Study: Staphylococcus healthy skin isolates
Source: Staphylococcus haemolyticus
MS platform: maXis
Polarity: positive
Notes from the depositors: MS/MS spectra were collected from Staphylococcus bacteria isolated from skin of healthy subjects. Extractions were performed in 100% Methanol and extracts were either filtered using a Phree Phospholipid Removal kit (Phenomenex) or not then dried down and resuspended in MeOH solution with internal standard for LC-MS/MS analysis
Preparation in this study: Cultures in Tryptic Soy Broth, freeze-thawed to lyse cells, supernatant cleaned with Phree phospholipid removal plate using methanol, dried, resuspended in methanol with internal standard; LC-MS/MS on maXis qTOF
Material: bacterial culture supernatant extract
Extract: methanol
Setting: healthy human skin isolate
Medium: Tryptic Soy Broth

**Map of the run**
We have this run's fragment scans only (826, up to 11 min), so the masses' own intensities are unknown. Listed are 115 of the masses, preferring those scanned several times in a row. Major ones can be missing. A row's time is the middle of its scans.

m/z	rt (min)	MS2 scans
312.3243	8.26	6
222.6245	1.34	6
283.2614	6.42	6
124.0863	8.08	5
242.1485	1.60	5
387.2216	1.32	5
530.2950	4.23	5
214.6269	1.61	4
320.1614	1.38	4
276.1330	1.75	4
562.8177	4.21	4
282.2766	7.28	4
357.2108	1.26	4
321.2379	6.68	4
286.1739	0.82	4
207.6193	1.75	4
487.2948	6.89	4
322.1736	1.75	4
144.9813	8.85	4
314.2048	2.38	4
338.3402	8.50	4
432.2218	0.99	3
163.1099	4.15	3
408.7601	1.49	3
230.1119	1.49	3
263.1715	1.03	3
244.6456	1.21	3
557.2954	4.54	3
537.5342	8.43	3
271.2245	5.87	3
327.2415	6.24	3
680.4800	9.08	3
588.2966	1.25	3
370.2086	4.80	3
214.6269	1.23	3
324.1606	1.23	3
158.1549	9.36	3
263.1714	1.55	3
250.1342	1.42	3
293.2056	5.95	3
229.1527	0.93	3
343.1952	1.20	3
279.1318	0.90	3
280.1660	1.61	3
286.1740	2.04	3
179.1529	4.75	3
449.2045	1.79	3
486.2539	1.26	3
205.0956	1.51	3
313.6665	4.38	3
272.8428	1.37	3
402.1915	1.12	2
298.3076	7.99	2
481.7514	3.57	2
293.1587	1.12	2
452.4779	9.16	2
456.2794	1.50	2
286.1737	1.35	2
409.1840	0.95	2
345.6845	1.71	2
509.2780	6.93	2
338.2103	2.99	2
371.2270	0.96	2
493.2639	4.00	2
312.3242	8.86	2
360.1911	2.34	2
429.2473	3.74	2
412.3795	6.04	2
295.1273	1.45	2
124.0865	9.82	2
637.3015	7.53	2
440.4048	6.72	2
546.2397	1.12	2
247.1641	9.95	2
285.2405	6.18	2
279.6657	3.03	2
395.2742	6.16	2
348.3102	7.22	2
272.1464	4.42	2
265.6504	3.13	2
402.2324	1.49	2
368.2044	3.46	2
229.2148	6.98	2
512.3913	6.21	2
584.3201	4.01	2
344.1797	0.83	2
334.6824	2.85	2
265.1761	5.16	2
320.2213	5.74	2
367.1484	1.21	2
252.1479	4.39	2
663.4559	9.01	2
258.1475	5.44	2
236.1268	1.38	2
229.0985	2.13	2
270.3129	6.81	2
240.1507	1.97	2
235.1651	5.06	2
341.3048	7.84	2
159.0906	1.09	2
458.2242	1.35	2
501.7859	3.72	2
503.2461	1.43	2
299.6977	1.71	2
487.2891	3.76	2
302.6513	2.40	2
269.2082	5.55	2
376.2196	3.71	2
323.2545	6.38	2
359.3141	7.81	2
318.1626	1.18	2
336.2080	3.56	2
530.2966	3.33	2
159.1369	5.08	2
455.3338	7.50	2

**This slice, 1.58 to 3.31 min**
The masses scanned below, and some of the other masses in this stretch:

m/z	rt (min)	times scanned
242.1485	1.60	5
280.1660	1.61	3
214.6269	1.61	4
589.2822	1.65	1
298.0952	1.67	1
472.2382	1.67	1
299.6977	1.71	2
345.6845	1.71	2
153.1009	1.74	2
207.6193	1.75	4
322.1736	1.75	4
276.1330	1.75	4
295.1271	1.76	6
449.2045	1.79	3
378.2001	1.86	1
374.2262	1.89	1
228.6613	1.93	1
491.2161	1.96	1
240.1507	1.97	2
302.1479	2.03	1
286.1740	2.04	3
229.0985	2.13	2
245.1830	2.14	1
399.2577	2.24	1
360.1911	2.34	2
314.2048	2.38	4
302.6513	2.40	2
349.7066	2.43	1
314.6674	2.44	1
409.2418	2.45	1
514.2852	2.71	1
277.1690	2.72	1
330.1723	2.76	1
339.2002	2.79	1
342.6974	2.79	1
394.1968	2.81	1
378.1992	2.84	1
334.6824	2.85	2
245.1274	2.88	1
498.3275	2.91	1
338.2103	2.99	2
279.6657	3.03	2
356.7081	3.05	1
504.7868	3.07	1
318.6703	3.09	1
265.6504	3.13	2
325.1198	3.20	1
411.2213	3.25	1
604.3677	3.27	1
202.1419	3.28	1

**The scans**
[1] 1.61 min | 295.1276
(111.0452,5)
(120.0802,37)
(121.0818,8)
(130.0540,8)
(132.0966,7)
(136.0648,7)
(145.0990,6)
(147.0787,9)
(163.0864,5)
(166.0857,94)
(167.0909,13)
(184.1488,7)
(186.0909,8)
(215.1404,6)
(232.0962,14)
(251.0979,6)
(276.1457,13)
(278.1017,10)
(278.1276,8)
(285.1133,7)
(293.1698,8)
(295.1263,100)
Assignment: Tentatively Glutamylphenylalanine, NC(CCC(=O)NC(Cc1ccccc1)C(=O)O)C(=O)O (C14H18N2O5, [M+H]+). Class: Carboxylic acids and derivatives.
Chance of each structure for C14H18N2O5 [M+H]+: Glutamylphenylalanine, NC(CCC(=O)NC(Cc1ccccc1)C(=O)O)C(=O)O: 0.58; something else: 0.42
Peaks: 111.0452: C6H7O2+; 120.0802: C8H10N+; 147.0787: C10H11O+; 163.0864: C9H11N2O+; 166.0857: C9H12NO2+; 186.0909: C12H12NO+; 232.0962: C13H14NO3+; 278.1017: C14H16NO5+; 295.1263: precursor

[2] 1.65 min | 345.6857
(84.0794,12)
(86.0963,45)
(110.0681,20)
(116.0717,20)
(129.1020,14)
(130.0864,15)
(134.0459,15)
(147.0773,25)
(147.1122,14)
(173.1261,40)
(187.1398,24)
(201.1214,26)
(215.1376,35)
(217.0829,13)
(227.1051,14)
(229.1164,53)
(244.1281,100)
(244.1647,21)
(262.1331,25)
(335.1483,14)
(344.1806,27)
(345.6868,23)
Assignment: Fragments with one fitting formula: 116.0717 C5H10NO2+, 86.0963 C5H12N+, 84.0794 C5H10N+. Possible markers: 86.0963 (leucine or isoleucine immonium).

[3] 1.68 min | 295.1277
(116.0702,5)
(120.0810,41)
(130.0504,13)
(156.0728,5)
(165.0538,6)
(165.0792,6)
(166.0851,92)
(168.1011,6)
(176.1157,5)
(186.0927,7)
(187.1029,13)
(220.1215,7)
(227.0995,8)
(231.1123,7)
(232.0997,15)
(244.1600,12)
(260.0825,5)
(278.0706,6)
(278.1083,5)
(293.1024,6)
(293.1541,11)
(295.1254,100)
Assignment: Tentatively Glutamylphenylalanine, NC(CCC(=O)NC(Cc1ccccc1)C(=O)O)C(=O)O (C14H18N2O5, [M+H]+). Class: Carboxylic acids and derivatives.
Chance of each structure for C14H18N2O5 [M+H]+: Glutamylphenylalanine, NC(CCC(=O)NC(Cc1ccccc1)C(=O)O)C(=O)O: 0.58; something else: 0.42
Peaks: 116.0702: C5H10NO2+; 120.0810: C8H10N+; 130.0504: C5H8NO3+; 165.0538: C9H9O3+; 166.0851: C9H12NO2+; 168.1011: C9H14NO2+; 186.0927: C12H12NO+; 231.1123: C13H15N2O2+; 295.1254: precursor

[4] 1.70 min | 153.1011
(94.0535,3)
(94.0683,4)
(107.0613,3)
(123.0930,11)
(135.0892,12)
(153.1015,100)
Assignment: Ion C8H13N2O+, likely [M+H]+ of C8H12N2O; structure open.
Chance of each structure for C8H12N2O [M+H]+: CCc1nc(CO)cnc1C (in silico): 0.10; (3,5,6-trimethylpyrazin-2-yl)methanol, Cc1nc(C)c(CO)nc1C: 0.07; something else: 0.83
Peaks: 107.0613: C6H7N2+; 123.0930: C7H11N2+; 153.1015: precursor

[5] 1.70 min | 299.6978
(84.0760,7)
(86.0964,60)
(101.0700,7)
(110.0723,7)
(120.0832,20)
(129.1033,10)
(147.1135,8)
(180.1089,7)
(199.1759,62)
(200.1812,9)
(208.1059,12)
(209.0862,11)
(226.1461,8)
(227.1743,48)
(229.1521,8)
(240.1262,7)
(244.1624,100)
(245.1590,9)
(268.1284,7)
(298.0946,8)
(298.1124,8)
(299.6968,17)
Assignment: Fragments with one fitting formula: 86.0964 C5H12N+. Possible markers: 86.0964 (leucine or isoleucine immonium).

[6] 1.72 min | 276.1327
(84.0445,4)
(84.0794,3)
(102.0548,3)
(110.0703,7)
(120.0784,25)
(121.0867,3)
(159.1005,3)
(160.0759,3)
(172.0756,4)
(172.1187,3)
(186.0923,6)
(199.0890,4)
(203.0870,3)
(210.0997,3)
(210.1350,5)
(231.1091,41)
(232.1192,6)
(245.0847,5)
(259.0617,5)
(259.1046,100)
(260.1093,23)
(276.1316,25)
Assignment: Tentatively Cyclo(S-Phe-S-Gln), NC(=O)CCC1NC(=O)C(Cc2ccccc2)NC1=O or a related isomer (C14H17N3O3, [M+H]+). Class: Carboxylic acids and derivatives.
Peaks: 110.0703: C5H8N3+; 186.0923: C12H12NO+; 259.1046: C14H15N2O3+; 276.1316: precursor

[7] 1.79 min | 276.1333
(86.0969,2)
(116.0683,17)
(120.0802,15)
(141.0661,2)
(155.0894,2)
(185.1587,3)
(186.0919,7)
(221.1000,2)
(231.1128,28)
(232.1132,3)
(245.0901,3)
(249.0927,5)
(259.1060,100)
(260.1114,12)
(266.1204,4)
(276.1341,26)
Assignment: Ion formula C14H18N3O3+; adduct and structure open. Class: Carboxylic acids and derivatives.
Peaks: 120.0802: C8H10N+; 186.0919: C12H12NO+; 231.1128: C13H15N2O2+; 259.1060: C14H15N2O3+; 276.1341: precursor

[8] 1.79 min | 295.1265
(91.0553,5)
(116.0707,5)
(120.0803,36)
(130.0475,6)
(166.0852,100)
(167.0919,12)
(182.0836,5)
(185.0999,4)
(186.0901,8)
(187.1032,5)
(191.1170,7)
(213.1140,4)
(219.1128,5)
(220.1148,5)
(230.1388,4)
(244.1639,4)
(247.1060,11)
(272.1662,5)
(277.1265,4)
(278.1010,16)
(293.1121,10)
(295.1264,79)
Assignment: Tentative: Glutamylphenylalanine (C14H18N2O5, [M+H]+), NC(CCC(=O)NC(Cc1ccccc1)C(=O)O)C(=O)O, or a close isomer. Compound class: Organic acids and derivatives > Carboxylic acids and derivatives.
Peaks: 120.0803: C8H10N+; 166.0852: C9H12NO2+; 186.0901: C12H12NO+; 278.1010: C14H16NO5+; 295.1264: precursor

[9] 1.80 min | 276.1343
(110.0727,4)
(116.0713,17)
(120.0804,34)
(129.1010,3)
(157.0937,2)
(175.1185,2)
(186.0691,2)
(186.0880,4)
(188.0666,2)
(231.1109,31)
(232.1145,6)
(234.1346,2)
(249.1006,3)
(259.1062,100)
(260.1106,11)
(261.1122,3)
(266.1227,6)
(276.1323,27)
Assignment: Ion formula C14H18N3O3+; adduct and structure open. Class: Carboxylic acids and derivatives.
Peaks: 116.0713: C5H10NO2+; 120.0804: C8H10N+; 186.0880: C7H12N3O3+; 231.1109: C13H15N2O2+; 259.1062: C14H15N2O3+; 276.1323: precursor

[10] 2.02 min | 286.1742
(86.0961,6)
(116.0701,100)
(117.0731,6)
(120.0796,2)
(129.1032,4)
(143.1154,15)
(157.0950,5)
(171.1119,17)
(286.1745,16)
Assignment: Ion C13H24N3O4+, likely [M+H]+ of C13H23N3O4; structure open. Class: Carboxylic acids and derivatives.
Chance of each structure for C13H23N3O4 [M+H]+: Gly-Leu-Pro, CC(C)CC(NC(=O)CN)C(=O)N1CCCC1C(=O)O: 0.26; Gly-Ile-Pro, CCC(C)C(NC(=O)CN)C(=O)N1CCCC1C(=O)O: 0.11; CC(C)CC(N)C(=O)NCC(=O)N1CCCC1C(=O)O: 0.05; something else: 0.58
Peaks: 86.0961: C5H12N+; 116.0701: C5H10NO2+; 157.0950: C7H13N2O2+; 171.1119: C8H15N2O2+; 286.1745: precursor

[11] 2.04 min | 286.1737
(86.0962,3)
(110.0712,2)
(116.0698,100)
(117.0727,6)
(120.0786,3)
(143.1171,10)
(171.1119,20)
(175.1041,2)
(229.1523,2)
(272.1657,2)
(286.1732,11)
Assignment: Ion C13H24N3O4+, likely [M+H]+ of C13H23N3O4; structure open. Class: Carboxylic acids and derivatives.
Chance of each structure for C13H23N3O4 [M+H]+: Gly-Leu-Pro, CC(C)CC(NC(=O)CN)C(=O)N1CCCC1C(=O)O: 0.14; Ala-Val-Pro, CC(N)C(=O)NC(C(=O)N1CCCC1C(=O)O)C(C)C: 0.09; Gly-Ile-Pro, CCC(C)C(NC(=O)CN)C(=O)N1CCCC1C(=O)O: 0.06; CC(C)CC(N)C(=O)NCC(=O)N1CCCC1C(=O)O: 0.06; Val-Ala-Pro, CC(NC(=O)C(N)C(C)C)C(=O)N1CCCC1C(=O)O: 0.03; something else: 0.62
Peaks: 116.0698: C5H10NO2+; 143.1171: C7H15N2O+; 171.1119: C8H15N2O2+; 286.1732: precursor

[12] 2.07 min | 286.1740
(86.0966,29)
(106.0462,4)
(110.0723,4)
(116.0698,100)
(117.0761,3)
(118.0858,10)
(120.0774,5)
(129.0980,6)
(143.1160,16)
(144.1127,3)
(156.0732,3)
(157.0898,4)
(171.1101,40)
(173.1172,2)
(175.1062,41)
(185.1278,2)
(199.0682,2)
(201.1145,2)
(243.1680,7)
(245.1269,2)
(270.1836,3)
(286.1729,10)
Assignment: Ion C13H24N3O4+, likely [M+H]+ of C13H23N3O4; structure open. Class: Carboxylic acids and derivatives.
Chance of each structure for C13H23N3O4 [M+H]+: Gly-Leu-Pro, CC(C)CC(NC(=O)CN)C(=O)N1CCCC1C(=O)O: 0.26; Gly-Ile-Pro, CCC(C)C(NC(=O)CN)C(=O)N1CCCC1C(=O)O: 0.11; CC(C)CC(N)C(=O)NCC(=O)N1CCCC1C(=O)O: 0.05; something else: 0.58
Peaks: 86.0966: C5H12N+; 116.0698: C5H10NO2+; 118.0858: C5H12NO2+; 120.0774: C3H10N3O2+; 143.1160: C7H15N2O+; 175.1062: C7H15N2O3+; 243.1680: C12H23N2O3+; 286.1729: precursor

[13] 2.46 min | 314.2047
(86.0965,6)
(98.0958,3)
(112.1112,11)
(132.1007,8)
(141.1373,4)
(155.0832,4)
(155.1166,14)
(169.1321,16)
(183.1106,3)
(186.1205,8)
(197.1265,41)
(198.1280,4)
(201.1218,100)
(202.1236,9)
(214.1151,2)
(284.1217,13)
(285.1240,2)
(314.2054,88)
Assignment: Ion formula C15H28N3O4+; adduct and structure open. Class: Carboxylic acids and derivatives.
Peaks: 86.0965: C5H12N+; 112.1112: C7H14N+; 132.1007: C6H14NO2+; 155.1166: C8H15N2O+; 169.1321: C9H17N2O+; 197.1265: C10H17N2O2+; 201.1218: C9H17N2O3+; 314.2054: precursor

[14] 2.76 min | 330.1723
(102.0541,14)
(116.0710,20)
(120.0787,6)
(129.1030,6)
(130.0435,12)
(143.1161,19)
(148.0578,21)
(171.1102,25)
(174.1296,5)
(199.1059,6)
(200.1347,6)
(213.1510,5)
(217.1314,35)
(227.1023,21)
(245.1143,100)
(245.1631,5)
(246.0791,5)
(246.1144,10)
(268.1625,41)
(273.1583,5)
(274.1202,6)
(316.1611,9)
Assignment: Fragments with one fitting formula: 116.0710 C5H10NO2+, 102.0541 C4H8NO2+.

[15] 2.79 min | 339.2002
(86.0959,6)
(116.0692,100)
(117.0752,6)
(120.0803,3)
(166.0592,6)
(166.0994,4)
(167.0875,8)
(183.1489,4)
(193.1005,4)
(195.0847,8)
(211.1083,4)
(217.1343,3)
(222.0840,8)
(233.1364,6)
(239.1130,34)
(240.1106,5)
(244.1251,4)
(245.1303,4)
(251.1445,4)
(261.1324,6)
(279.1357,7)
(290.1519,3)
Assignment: Best ion formula, uncertain: C16H27N4O4+. This scan alone may not settle the call.
Peaks: 86.0959: C5H12N+; 166.0592: C7H8N3O2+; 183.1489: C10H19N2O+; 239.1130: C10H15N4O3+; 245.1303: C14H17N2O2+; 261.1324: C13H17N4O2+; 279.1357: C14H19N2O4+

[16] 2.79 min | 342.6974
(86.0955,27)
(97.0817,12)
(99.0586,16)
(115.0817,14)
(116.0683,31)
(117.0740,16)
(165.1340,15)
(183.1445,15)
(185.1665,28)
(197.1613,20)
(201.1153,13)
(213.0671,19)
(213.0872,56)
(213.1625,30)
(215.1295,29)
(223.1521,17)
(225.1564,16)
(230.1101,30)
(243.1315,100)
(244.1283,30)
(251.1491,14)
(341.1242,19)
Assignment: Fragments with one fitting formula: 86.0955 C5H12N+. Possible markers: 86.0955 (leucine or isoleucine immonium).

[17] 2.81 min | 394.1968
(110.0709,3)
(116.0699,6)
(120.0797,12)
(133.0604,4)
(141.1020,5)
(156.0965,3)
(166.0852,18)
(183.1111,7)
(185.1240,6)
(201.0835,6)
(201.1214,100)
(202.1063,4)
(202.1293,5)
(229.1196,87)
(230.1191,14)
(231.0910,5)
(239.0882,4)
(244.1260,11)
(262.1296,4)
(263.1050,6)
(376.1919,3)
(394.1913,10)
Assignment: Tentatively Asp-Ile-Phe, CCC(C)C(NC(=O)C(N)CC(=O)O)C(=O)NC(Cc1ccccc1)C(=O)O or a related isomer (C19H27N3O6, [M+H]+).
Chance of each structure for C19H27N3O6 [M+H]+: Asp-Ile-Phe, CCC(C)C(NC(=O)C(N)CC(=O)O)C(=O)NC(Cc1ccccc1)C(=O)O: 0.06; Asp-Leu-Phe, CC(C)CC(NC(=O)C(N)CC(=O)O)C(=O)NC(Cc1ccccc1)C(=O)O: 0.04; something else: 0.90
Peaks: 116.0699: C5H10NO2+; 120.0797: C8H10N+; 133.0604: C4H9N2O3+; 141.1020: C7H13N2O+; 166.0852: C9H12NO2+; 183.1111: C9H15N2O2+; 201.1214: C9H17N2O3+; 230.1191: C14H16NO2+; 231.0910: C16H11N2+; 244.1260: C10H18N3O4+

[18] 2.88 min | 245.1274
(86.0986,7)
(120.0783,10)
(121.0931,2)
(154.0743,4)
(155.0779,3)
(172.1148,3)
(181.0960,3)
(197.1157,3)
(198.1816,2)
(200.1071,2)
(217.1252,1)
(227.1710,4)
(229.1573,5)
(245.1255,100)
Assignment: Best ion formula, uncertain: C14H17N2O2+.

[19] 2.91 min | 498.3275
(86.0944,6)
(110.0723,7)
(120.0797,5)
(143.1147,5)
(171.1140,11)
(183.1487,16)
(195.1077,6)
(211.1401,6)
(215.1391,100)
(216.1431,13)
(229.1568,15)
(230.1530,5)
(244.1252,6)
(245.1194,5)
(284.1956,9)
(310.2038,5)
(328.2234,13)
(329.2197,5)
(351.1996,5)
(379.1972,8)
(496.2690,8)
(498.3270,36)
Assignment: Ion C24H44N5O6+, likely [M+H]+ of C24H43N5O6; structure open.
Peaks: 86.0944: C5H12N+; 120.0797: C8H10N+; 171.1140: C8H15N2O2+; 183.1487: C10H19N2O+; 195.1077: C5H15N4O4+; 211.1401: C6H19N4O4+; 215.1391: C10H19N2O3+; 230.1530: C15H20NO+; 244.1252: C5H18N5O6+; 310.2038: C17H28NO4+; 329.2197: C15H29N4O4+; 351.1996: C17H27N4O4+; 498.3270: precursor

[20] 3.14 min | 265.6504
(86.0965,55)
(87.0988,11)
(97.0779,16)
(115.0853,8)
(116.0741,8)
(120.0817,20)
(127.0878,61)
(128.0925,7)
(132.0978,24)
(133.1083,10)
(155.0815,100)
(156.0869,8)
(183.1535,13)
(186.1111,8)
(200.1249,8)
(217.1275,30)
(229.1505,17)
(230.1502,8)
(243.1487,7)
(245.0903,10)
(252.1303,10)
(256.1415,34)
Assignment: Unknown.

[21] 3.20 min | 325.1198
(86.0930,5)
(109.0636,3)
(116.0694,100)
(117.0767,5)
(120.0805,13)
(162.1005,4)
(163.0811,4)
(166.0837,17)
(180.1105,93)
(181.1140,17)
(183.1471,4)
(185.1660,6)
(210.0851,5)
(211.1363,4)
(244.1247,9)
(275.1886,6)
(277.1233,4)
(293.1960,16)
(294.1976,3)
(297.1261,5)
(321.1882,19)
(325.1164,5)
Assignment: Ion C15H21N2O4S+, likely [M+H]+ of C15H20N2O4S; structure open. Class: Carboxylic acids and derivatives. This scan alone may not settle the call.
Chance of each structure for C15H20N2O4S [M+H]+: N-formylmethionylphenylalanine, CSCCC(NC=O)C(=O)NC(Cc1ccccc1)C(=O)O: 0.42; something else: 0.58
Peaks: 116.0694: C5H10NO2+; 120.0805: C8H10N+; 297.1261: C14H21N2O3S+

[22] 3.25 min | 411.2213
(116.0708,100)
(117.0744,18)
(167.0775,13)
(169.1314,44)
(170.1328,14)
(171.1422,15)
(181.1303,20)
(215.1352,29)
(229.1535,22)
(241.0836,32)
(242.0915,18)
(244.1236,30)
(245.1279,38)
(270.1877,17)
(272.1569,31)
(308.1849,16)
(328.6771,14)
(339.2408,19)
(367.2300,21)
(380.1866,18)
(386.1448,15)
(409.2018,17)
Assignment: Neutral losses: CO2 to 367.2300. Fragments with one fitting formula: 116.0708 C5H10NO2+.

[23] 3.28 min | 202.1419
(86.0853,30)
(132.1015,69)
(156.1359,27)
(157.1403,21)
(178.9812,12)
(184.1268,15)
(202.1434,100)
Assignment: Ion formula C10H20NO3+; adduct and structure open. This scan alone may not settle the call.

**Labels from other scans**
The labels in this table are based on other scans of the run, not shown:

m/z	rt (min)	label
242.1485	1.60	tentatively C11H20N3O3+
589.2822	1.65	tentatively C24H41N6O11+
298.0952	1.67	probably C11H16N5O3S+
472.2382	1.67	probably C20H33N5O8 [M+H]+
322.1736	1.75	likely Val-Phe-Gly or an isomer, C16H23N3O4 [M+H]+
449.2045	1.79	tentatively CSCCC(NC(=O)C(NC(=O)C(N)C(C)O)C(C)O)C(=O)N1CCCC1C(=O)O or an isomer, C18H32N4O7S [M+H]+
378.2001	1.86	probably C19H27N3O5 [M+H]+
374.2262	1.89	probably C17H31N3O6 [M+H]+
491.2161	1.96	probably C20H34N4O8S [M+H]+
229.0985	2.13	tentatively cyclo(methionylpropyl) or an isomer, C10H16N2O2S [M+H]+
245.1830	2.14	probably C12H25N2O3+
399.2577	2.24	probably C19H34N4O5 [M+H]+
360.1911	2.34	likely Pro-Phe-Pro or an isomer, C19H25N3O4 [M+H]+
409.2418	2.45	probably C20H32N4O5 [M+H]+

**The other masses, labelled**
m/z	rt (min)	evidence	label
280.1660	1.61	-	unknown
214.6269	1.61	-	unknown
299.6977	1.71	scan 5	unknown
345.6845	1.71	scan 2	unknown
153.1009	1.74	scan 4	probably C8H12N2O [M+H]+
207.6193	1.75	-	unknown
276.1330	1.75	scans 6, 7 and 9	tentatively Cyclo(S-Phe-S-Gln) or an isomer, C14H17N3O3 [M+H]+
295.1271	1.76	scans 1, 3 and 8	tentatively Glutamylphenylalanine, C14H18N2O5 [M+H]+
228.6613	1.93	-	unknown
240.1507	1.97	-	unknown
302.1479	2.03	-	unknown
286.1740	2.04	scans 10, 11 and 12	probably C13H23N3O4 [M+H]+
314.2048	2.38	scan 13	C15H28N3O4+
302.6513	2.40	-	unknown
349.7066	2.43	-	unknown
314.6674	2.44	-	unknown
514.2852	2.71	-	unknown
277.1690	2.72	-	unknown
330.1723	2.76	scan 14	unknown
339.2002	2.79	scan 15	tentatively C16H27N4O4+
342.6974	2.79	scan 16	unknown
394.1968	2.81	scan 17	tentatively Asp-Ile-Phe or an isomer, C19H27N3O6 [M+H]+
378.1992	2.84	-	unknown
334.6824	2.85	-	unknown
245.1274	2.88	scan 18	tentatively C14H17N2O2+
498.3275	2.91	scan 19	probably C24H43N5O6 [M+H]+
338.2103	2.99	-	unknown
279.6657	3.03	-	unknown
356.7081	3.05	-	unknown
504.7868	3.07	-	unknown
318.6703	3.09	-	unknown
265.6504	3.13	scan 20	unknown
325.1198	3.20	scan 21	probably C15H20N2O4S [M+H]+
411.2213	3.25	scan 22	unknown
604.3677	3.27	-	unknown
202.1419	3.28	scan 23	probably C10H20NO3+